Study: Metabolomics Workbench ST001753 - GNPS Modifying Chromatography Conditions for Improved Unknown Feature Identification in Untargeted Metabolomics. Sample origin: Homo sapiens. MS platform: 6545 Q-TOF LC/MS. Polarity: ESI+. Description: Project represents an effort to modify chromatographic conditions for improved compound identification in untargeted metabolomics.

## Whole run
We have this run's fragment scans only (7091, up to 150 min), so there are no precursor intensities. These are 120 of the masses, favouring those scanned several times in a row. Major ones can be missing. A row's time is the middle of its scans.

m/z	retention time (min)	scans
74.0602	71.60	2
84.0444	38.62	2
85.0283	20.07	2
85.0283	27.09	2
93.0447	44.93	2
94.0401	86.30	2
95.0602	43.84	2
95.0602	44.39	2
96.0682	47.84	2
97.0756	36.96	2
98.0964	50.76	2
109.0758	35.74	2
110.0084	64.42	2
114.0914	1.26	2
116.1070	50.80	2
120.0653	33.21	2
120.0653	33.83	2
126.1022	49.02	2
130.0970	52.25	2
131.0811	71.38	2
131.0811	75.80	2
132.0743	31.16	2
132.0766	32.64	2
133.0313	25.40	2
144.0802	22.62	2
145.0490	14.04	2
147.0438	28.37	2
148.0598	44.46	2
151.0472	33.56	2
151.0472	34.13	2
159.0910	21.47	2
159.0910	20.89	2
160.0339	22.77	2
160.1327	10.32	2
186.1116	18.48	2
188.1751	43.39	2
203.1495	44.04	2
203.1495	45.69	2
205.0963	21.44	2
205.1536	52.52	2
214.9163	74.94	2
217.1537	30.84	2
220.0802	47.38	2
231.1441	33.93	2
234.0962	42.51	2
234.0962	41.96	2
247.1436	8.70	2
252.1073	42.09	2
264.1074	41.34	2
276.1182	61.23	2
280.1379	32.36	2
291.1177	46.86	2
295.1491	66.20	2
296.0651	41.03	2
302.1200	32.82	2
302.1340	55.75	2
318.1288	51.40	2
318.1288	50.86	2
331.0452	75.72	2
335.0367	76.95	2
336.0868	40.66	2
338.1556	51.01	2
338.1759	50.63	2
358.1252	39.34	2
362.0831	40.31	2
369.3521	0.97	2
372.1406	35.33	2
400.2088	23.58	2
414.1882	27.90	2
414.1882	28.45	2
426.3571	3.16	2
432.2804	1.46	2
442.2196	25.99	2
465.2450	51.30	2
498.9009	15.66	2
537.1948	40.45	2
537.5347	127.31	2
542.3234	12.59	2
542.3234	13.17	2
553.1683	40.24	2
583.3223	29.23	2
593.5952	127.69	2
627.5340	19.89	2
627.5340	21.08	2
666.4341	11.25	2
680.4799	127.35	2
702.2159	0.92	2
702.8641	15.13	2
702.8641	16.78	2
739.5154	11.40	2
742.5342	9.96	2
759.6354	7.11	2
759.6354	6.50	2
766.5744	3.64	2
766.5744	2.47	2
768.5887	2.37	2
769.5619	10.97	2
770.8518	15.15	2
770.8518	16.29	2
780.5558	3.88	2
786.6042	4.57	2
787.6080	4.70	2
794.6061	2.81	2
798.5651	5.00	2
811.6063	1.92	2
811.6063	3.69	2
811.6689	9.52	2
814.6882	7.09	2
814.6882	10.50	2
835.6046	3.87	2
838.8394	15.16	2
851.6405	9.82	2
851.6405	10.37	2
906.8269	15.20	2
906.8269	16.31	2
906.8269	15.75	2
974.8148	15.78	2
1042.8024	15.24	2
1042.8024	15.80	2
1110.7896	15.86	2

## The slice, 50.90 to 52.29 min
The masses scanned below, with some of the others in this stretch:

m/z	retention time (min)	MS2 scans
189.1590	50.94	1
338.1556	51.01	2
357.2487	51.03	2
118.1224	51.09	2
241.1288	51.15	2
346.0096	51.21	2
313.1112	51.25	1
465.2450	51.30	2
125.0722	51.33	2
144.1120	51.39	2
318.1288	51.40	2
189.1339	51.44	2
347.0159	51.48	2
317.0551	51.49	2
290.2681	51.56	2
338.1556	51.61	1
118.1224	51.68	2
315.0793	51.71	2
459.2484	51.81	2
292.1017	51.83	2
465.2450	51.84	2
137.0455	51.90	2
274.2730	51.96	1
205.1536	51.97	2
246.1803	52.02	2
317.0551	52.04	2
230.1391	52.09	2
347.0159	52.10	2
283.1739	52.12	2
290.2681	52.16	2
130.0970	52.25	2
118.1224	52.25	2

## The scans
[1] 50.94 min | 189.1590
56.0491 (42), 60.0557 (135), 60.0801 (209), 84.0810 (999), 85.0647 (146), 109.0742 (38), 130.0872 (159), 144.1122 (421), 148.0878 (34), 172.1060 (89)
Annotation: Composition C9H21N2O2+; not identified further.
Peak formulas, by exact mass: 56.0491 C3H6N+ | 60.0801 C3H10N+ | 84.0810 C5H10N+ | 85.0647 C5H9O+ | 130.0872 C6H12NO2+ loss of C3H9N

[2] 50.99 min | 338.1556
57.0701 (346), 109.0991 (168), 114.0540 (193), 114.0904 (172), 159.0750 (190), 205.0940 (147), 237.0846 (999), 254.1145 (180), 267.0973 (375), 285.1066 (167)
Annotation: Small ions: 57.0701 C4H9+. No confident formula. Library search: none.

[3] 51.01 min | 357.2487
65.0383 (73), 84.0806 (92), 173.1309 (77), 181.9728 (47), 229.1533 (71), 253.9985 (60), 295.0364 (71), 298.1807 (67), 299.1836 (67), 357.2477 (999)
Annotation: Small ions: 84.0806 C5H10N+, 65.0383 C5H5+. No confident formula. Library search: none.

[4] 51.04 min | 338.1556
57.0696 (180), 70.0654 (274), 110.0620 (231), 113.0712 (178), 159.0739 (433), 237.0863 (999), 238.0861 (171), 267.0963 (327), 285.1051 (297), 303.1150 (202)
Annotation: Small ions: 113.0712 C5H9N2O+, 70.0654 C4H8N+, 57.0696 C4H9+. No confident formula. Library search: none.

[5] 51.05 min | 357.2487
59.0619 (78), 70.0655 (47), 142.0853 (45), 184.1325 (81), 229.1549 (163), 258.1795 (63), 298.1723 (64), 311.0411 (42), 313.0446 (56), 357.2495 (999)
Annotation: Small ions: 70.0655 C4H8N+. No confident formula. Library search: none.

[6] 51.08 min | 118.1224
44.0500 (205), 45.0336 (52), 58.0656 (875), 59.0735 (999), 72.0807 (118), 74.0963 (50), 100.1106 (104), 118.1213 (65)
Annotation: [M+H]+ of C6H15NO, probably N,N-Diethylethanolamine, CCN(CC)CCO. Class: Organonitrogen compounds.
Candidates for C6H15NO [M+H]+, with the chance of each: N,N-Diethylethanolamine, CCN(CC)CCO, p=0.80 | other, p=0.20
Peak formulas, by exact mass: 44.0500 C2H6N+ loss of C4H10O | 45.0336 C2H5O+ loss of C4H11N | 58.0656 C3H8N+ loss of C3H8O | 72.0807 C4H10N+ loss of C2H6O | 74.0963 C4H12N+ loss of C2H4O | 118.1213 C6H16NO+ (precursor)

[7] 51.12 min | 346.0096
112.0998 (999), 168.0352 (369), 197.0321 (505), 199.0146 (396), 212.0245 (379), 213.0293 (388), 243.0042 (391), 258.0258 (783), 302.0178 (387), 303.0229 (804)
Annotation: No confident formula. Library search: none.

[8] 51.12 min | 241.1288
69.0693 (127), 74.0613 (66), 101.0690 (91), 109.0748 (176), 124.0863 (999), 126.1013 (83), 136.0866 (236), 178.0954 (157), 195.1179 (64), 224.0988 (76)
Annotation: Ion C10H17N4O3+, likely [M+H]+ of C10H16N4O3; structure open. Class: Peptidomimetics.
Candidates for C10H16N4O3 [M+H]+, with the chance of each: Balenine, Cn1cnc(CC(NC(=O)CCN)C(=O)O)c1, p=0.21 | other, p=0.79
Peak formulas, by exact mass: 69.0693 C5H9+ | 74.0613 C3H8NO+ | 109.0748 C6H9N2+ | 124.0863 C6H10N3+ | 126.1013 C6H12N3+ | 136.0866 C7H10N3+

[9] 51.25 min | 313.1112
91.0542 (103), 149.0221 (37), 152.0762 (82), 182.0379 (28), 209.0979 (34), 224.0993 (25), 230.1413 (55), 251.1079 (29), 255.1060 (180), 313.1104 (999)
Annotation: Small ions: 91.0542 C7H7+. No confident formula. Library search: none.

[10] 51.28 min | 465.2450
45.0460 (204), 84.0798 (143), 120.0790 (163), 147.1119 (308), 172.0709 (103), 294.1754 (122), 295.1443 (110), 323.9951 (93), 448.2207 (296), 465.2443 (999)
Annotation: Ion formula probably C21H33N6O6+.
Peak formulas, by exact mass: 84.0798 C5H10N+ | 147.1119 C6H15N2O2+ | 172.0709 C6H10N3O3+ | 294.1754 C10H24N5O5+ | 295.1443 C18H19N2O2+ | 448.2207 C21H30N5O6+ loss of NH3 | 465.2443 C21H33N6O6+ (precursor)

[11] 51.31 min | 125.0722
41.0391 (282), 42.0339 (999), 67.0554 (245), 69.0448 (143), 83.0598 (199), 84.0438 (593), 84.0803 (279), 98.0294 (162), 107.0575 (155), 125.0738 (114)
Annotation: Ion formula probably C6H9N2O+.
Peak formulas, by exact mass: 41.0391 C3H5+ loss of C3H4N2O | 42.0339 C2H4N+ loss of C4H5NO | 67.0554 C5H7+ loss of CH2N2O | 69.0448 C3H5N2+ loss of C3H4O | 83.0598 C4H7N2+ loss of C2H2O | 84.0438 C4H6NO+ loss of C2H3N

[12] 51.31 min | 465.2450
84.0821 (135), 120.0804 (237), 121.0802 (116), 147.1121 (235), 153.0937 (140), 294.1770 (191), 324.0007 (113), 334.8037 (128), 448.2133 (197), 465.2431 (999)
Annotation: Ion formula probably C21H33N6O6+.
Peak formulas, by exact mass: 120.0804 C8H10N+ | 147.1121 C6H15N2O2+ | 294.1770 C10H24N5O5+ | 465.2431 C21H33N6O6+ (precursor)

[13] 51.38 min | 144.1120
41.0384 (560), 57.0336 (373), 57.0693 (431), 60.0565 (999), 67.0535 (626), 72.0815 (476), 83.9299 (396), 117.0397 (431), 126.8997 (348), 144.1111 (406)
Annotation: Ion C6H14N3O+, likely [M+H]+ of C6H13N3O; structure open. A better scan would help confirm this.
Peak formulas, by exact mass: 41.0384 C3H5+ | 57.0336 C3H5O+ loss of C3H9N3 | 57.0693 C4H9+ loss of C2H5N3O | 67.0535 C5H7+ loss of CH7N3O | 72.0815 C4H10N+ loss of C2H4N2O

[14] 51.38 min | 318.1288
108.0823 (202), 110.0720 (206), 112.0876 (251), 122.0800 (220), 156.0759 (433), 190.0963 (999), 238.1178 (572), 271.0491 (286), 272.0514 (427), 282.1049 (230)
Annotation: Ion formula probably C12H20N3O7+. A better scan would help confirm this.
Candidates for C12H19N3O7 [M+H]+, with the chance of each: <small>D</small>-Fructose-<small>L</small>-histidine, O=C(O)C(Cc1cnc[nH]1)NCC(=O)C(O)C(O)C(O)CO, p=0.24 | O=C(O)C(Cc1cnc[nH]1)NCC1(O)OCC(O)C(O)C1O, p=0.05 | N-(1-Deoxy-1-fructosyl)histidine, O=C(O)C(Cc1c[nH]cn1)NCC1(O)OC(CO)C(O)C1O, p=0.04 | other, p=0.67
Peak formulas, by exact mass: 110.0720 C5H8N3+ | 112.0876 C5H10N3+ | 122.0800 C4H12NO3+ | 156.0759 C6H10N3O2+ | 190.0963 C10H12N3O+ | 238.1178 C11H16N3O3+ loss of CH4O4

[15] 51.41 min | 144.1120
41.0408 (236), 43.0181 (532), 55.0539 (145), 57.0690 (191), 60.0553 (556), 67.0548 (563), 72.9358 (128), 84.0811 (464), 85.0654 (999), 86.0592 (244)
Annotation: Composition C6H14N3O+; not identified further. May be an in-source fragment.
Peak formulas, by exact mass: 43.0181 C2H3O+ | 55.0539 C4H7+ loss of C2H7N3O | 57.0690 C4H9+ loss of C2H5N3O | 67.0548 C5H7+ loss of CH7N3O | 84.0811 C5H10N+ loss of CH4N2O | 85.0654 C5H9O+ loss of CH5N3 | 86.0592 C4H8NO+ loss of C2H6N2

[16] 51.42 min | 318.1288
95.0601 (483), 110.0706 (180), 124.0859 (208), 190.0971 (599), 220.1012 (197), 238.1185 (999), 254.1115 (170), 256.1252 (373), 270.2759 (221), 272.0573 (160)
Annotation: Ion C12H20N3O7+, likely [M+H]+ of C12H19N3O7; structure open. Class: Carboxylic acids and derivatives.
Candidates for C12H19N3O7 [M+H]+, with the chance of each: <small>D</small>-Fructose-<small>L</small>-histidine, O=C(O)C(Cc1cnc[nH]1)NCC(=O)C(O)C(O)C(O)CO, p=0.38 | O=C(O)C(Cc1cnc[nH]1)NCC1(O)OCC(O)C(O)C1O, p=0.09 | N-(1-Deoxy-1-fructosyl)histidine, O=C(O)C(Cc1c[nH]cn1)NCC1(O)OC(CO)C(O)C1O, p=0.07 | other, p=0.46
Peak formulas, by exact mass: 95.0601 C5H7N2+ | 110.0706 C5H8N3+ | 124.0859 C6H10N3+ | 190.0971 C10H12N3O+ | 238.1185 C11H16N3O3+ loss of CH4O4

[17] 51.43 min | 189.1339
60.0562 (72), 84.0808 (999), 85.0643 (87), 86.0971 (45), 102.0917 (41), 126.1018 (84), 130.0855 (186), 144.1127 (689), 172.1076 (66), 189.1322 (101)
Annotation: C7H16N4O2, seen as [M+H]+. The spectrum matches Homoarginine, NC(N)=NCCCCC(N)C(=O)O (MSI level 2). Compound class: Carboxylic acids and derivatives.
Peak formulas, by exact mass: 84.0808 C5H10N+ | 85.0643 C5H9O+ | 86.0971 C5H12N+ | 102.0917 C5H12NO+ loss of C2H5N3O | 126.1018 C6H12N3+ loss of CH5NO2 | 130.0855 C6H12NO2+ (piece *CCCCC(N)C(=O)O) | 144.1127 C6H14N3O+ loss of CH3NO | 172.1076 C7H14N3O2+ loss of NH3 | 189.1322 C7H17N4O2+ (precursor)

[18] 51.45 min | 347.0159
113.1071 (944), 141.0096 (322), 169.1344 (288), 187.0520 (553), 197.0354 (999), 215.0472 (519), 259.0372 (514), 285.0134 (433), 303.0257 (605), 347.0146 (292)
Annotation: Precursor loses CO2 to 303.0257. Small ions: 113.1071 C6H13N2+. No confident formula. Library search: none.

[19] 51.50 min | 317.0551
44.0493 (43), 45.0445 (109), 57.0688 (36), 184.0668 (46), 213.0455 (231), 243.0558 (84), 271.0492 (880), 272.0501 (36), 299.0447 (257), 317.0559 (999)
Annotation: Precursor loses H2O to 299.0447, CH2O2 to 271.0492. Tentative formulas, best first: C10H13N4O6S+, score 0.45. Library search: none.

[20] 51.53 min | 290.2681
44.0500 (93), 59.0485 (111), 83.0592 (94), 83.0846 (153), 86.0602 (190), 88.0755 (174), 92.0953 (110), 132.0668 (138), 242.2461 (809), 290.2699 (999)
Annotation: Ion C16H36NO3+, likely [M+H]+ of C16H35NO3; structure open.
Peak formulas, by exact mass: 44.0500 C2H6N+ | 59.0485 C3H7O+ | 83.0846 C6H11+ | 86.0602 C4H8NO+ | 88.0755 C4H10NO+ | 242.2461 C15H32NO+ loss of CH4O2 | 290.2699 C16H36NO3+ (precursor)

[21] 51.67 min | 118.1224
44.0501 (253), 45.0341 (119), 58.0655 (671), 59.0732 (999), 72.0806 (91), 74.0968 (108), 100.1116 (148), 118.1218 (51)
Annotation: [M+H]+ of C6H15NO, probably N,N-Diethylethanolamine, CCN(CC)CCO.
Candidates for C6H15NO [M+H]+, with the chance of each: N,N-Diethylethanolamine, CCN(CC)CCO, p=0.80 | other, p=0.20
Peak formulas, by exact mass: 44.0501 C2H6N+ loss of C4H10O | 45.0341 C2H5O+ loss of C4H11N | 58.0655 C3H8N+ loss of C3H8O | 72.0806 C4H10N+ loss of C2H6O | 74.0968 C4H12N+ loss of C2H4O | 100.1116 C6H14N+ loss of H2O | 118.1218 C6H16NO+ (precursor)

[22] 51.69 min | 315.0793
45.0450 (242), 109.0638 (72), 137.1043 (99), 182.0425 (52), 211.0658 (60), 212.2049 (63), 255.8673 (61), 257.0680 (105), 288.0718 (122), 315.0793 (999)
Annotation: [M+Na]+ of C10H16N2O8, probably EDTA, O=C(O)CN(CCN(CC(=O)O)CC(=O)O)CC(=O)O.

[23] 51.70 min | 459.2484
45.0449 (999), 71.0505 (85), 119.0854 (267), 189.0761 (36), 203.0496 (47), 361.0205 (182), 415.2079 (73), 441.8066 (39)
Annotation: Small ions: 119.0854 C9H11+. Tentative formulas, best first: C25H35N2O6+, score 0.21. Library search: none.

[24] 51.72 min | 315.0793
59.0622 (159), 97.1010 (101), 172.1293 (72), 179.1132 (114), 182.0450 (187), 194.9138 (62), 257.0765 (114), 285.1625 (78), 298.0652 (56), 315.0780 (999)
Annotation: [M+Na]+ of C10H16N2O8, probably EDTA, O=C(O)CN(CCN(CC(=O)O)CC(=O)O)CC(=O)O.

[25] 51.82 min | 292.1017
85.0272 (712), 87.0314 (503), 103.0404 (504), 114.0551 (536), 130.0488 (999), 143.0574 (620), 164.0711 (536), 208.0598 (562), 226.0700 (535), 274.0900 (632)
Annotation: Composition C11H18NO8+; not identified further.
Peak formulas, by exact mass: 85.0272 C4H5O2+ | 103.0404 C7H5N+• | 114.0551 C5H8NO2+ | 130.0488 C5H8NO3+ | 164.0711 C9H10NO2+ | 208.0598 C10H10NO4+ | 226.0700 C10H12NO5+ | 274.0900 C11H16NO7+ loss of H2O

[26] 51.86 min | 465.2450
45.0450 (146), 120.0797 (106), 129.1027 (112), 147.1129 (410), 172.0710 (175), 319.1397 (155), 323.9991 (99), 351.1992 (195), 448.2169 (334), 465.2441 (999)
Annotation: Ion C21H33N6O6+, likely [M+H]+ of C21H32N6O6; structure open. Class: Polypeptides.
Candidates for C21H32N6O6 [M+H]+, with the chance of each: NCCCCC(NC(=O)C(Cc1ccccc1)NC(=O)CNC(=O)C(N)CC(N)=O)C(=O)O (in silico), p=0.21 | other, p=0.79
Peak formulas, by exact mass: 120.0797 C8H10N+ | 129.1027 C6H13N2O+ | 147.1129 C6H15N2O2+ | 172.0710 C6H10N3O3+ | 319.1397 C15H19N4O4+ | 351.1992 C12H27N6O6+ | 448.2169 C21H30N5O6+ loss of NH3 | 465.2441 C21H33N6O6+ (precursor)

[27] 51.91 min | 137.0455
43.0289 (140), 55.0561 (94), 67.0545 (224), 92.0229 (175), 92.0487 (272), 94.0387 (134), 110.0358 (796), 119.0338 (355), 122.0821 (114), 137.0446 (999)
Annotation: Ion C5H5N4O+, likely [M+H]+ of C5H4N4O; structure open.

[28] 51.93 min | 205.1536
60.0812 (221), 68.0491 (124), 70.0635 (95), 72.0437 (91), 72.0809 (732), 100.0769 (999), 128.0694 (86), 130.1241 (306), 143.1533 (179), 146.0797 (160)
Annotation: Ion formula probably C9H21N2O3+.

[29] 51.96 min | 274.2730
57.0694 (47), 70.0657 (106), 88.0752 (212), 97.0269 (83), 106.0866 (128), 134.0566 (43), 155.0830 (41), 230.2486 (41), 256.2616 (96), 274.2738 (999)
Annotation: Level 3: C16H35NO2 | [M+H]+ | Lauryldiethanolamine or isomer | CCCCCCCCCCCCN(CCO)CCO Chain, branch and double-bond positions are not determined.
Peak formulas, by exact mass: 57.0694 C4H9+ | 70.0657 C4H8N+ | 88.0752 C4H10NO+ | 106.0866 C4H12NO2+ | 230.2486 C14H32NO+ loss of C2H4O | 256.2616 C16H34NO+ loss of H2O | 274.2738 C16H36NO2+ (precursor)

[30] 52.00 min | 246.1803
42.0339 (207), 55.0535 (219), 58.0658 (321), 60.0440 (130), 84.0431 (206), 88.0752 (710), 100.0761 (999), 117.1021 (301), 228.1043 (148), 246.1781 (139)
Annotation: Ion C11H24N3O3+, likely [M+H]+ of C11H23N3O3; structure open.
Peak formulas, by exact mass: 42.0339 C2H4N+ | 55.0535 C4H7+ | 58.0658 C3H8N+ | 60.0440 C2H6NO+ | 84.0431 C4H6NO+ | 88.0752 C4H10NO+ | 100.0761 C5H10NO+ | 117.1021 C5H13N2O+ | 246.1781 C11H24N3O3+ (precursor)

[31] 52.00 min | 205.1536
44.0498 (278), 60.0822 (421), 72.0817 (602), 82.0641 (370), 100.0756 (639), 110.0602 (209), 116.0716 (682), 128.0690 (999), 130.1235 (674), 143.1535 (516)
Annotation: Ion formula probably C9H21N2O3+.
Peak formulas, by exact mass: 44.0498 C2H6N+ | 72.0817 C4H10N+ | 82.0641 C5H8N+ | 100.0756 C5H10NO+ | 110.0602 C6H8NO+ | 116.0716 C5H10NO2+ loss of C4H11NO | 130.1235 C7H16NO+ loss of C2H5NO2 | 143.1535 C8H19N2+ loss of CH2O3

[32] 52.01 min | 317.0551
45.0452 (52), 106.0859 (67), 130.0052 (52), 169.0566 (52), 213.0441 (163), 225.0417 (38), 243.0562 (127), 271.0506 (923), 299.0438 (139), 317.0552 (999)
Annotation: Precursor loses H2O to 299.0438, CH2O2 to 271.0506, C2H2O3 to 243.0562. Small ions: 106.0859 C4H12NO2+. Tentative formulas, best first: C10H13N4O6S+, score 0.49. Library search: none.

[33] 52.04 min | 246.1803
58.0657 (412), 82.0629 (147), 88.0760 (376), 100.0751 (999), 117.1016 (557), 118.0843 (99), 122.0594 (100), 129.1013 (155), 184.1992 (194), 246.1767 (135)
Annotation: Composition C11H24N3O3+; not identified further.
Peak formulas, by exact mass: 58.0657 C3H8N+ | 88.0760 C4H10NO+ | 100.0751 C5H10NO+ | 117.1016 C5H13N2O+ | 122.0594 C7H8NO+ | 129.1013 C6H13N2O+

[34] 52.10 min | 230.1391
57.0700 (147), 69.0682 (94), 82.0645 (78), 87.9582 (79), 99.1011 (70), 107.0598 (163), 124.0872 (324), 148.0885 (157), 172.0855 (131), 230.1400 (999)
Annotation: Composition C12H16N5+; not identified further. Class: Diazines. A better scan would help confirm this.
Peak formulas, by exact mass: 57.0700 C4H9+ | 82.0645 C5H8N+ | 107.0598 C6H7N2+ | 124.0872 C6H10N3+ | 172.0855 C10H10N3+ loss of C2H6N2 | 230.1400 C12H16N5+ (precursor)

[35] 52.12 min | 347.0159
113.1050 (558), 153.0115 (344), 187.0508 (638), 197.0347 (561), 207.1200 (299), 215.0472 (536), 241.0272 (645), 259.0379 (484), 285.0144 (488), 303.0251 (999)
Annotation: [M+H]+ of C12H6ClF3N4O3, probably O=C(O)c1cnn(-c2nc3cc(OC(F)(F)F)c(Cl)cc3[nH]2)c1. A better scan would help confirm this.
Candidates for C12H6ClF3N4O3 [M+H]+, with the chance of each: O=C(O)c1cnn(-c2nc3cc(OC(F)(F)F)c(Cl)cc3[nH]2)c1, p=0.70 | other, p=0.30
Peak formulas, by exact mass: 187.0508 C10H7N2O2+ | 215.0472 C11H6FN3O+• | 241.0272 C9H7ClFN4O+ | 259.0379 C12H6FN3O3+• | 285.0144 C11H5ClF3N4+ loss of CH2O3 | 303.0251 C11H7ClF3N4O+ loss of CO2

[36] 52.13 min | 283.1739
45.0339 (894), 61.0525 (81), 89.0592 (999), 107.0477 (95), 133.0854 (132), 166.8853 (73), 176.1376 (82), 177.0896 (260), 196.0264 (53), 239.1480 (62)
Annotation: Tentative formulas, best first: C12H27O7+, score 0.59. The first would be C12H26O7 as [M+H]+. If C12H27O7+: peaks explained: 239.1480 C10H23O6+, 133.0854 C6H13O3+, 89.0592 C4H9O2+, 45.0339 C2H5O+. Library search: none.

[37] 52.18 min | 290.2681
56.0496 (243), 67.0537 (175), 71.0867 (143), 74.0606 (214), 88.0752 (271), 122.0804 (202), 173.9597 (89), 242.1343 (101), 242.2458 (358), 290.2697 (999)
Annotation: Ion formula probably C16H36NO3+.
Candidates for C16H35NO3 [M+H]+, with the chance of each: N,N-bis(2-hydroxyethyl)dodecan-1-amine oxide, CCCCCCCCCCCC[N+]([O-])(CCO)CCO, p=0.32 | other, p=0.68
Peak formulas, by exact mass: 56.0496 C3H6N+ | 67.0537 C5H7+ | 71.0867 C5H11+ | 74.0606 C3H8NO+ | 88.0752 C4H10NO+ | 122.0804 C4H12NO3+ | 242.2458 C15H32NO+ loss of CH4O2 | 290.2697 C16H36NO3+ (precursor)

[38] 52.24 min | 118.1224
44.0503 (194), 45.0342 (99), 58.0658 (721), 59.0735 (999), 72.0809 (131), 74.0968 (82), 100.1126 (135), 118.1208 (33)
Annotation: [M+H]+ of C6H15NO, probably N,N-Diethylethanolamine, CCN(CC)CCO. Class: Organonitrogen compounds.
Candidates for C6H15NO [M+H]+, with the chance of each: N,N-Diethylethanolamine, CCN(CC)CCO, p=0.80 | other, p=0.20
Peak formulas, by exact mass: 44.0503 C2H6N+ loss of C4H10O | 45.0342 C2H5O+ loss of C4H11N | 58.0658 C3H8N+ loss of C3H8O | 72.0809 C4H10N+ loss of C2H6O | 74.0968 C4H12N+ loss of C2H4O | 100.1126 C6H14N+ loss of H2O

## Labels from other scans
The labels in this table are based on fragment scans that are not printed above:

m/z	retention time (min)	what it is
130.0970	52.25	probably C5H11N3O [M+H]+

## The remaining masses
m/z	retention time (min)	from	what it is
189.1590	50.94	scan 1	C9H21N2O2+
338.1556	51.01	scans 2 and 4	unknown
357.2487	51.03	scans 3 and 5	unknown
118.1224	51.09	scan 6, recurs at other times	likely N,N-Diethylethanolamine, C6H15NO [M+H]+, usually a lab contaminant (perhaps background, or a peak's tail)
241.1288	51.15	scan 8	probably C10H16N4O3 [M+H]+
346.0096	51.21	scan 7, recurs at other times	unknown (perhaps background, or a peak's tail)
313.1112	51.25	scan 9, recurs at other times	unknown (perhaps background, or a peak's tail)
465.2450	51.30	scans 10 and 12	tentatively C21H33N6O6+
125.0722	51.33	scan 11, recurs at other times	tentatively C6H9N2O+ (perhaps background, or a peak's tail)
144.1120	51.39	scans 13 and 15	probably C6H13N3O [M+H]+
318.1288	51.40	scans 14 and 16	probably C12H19N3O7 [M+H]+
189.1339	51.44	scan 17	putatively Homoarginine, C7H16N4O2 [M+H]+
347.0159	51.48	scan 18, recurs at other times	unknown (perhaps background, or a peak's tail)
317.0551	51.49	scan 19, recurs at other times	unknown (perhaps background, or a peak's tail)
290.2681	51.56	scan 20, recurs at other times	probably C16H35NO3 [M+H]+ (perhaps background, or a peak's tail)
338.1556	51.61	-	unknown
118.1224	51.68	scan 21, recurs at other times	likely N,N-Diethylethanolamine, C6H15NO [M+H]+, usually a lab contaminant (perhaps background, or a peak's tail)
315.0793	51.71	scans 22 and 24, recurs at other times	likely EDTA, C10H16N2O8 [M+Na]+, usually a lab contaminant (perhaps background, or a peak's tail)
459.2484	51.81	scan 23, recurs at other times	unknown (perhaps background, or a peak's tail)
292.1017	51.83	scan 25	C11H18NO8+
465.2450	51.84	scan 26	probably C21H32N6O6 [M+H]+
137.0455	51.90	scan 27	probably C5H4N4O [M+H]+
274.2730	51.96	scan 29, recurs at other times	tentatively Lauryldiethanolamine or an isomer, C16H35NO2 [M+H]+, usually a lab contaminant (perhaps background, or a peak's tail)
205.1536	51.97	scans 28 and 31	tentatively C9H21N2O3+
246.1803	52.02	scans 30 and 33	probably C11H23N3O3 [M+H]+
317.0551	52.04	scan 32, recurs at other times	unknown (perhaps background, or a peak's tail)
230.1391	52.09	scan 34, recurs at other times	probably C12H16N5+ (perhaps background, or a peak's tail)
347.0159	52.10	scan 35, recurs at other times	likely O=C(O)c1cnn(-c2nc3cc(OC(F)(F)F)c(Cl)cc3[nH]2)c1, C12H6ClF3N4O3 [M+H]+ (perhaps background, or a peak's tail)
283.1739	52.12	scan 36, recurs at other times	unknown (perhaps background, or a peak's tail)
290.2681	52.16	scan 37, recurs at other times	tentatively C16H36NO3+ (perhaps background, or a peak's tail)
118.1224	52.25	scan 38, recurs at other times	likely N,N-Diethylethanolamine, C6H15NO [M+H]+, usually a lab contaminant (perhaps background, or a peak's tail)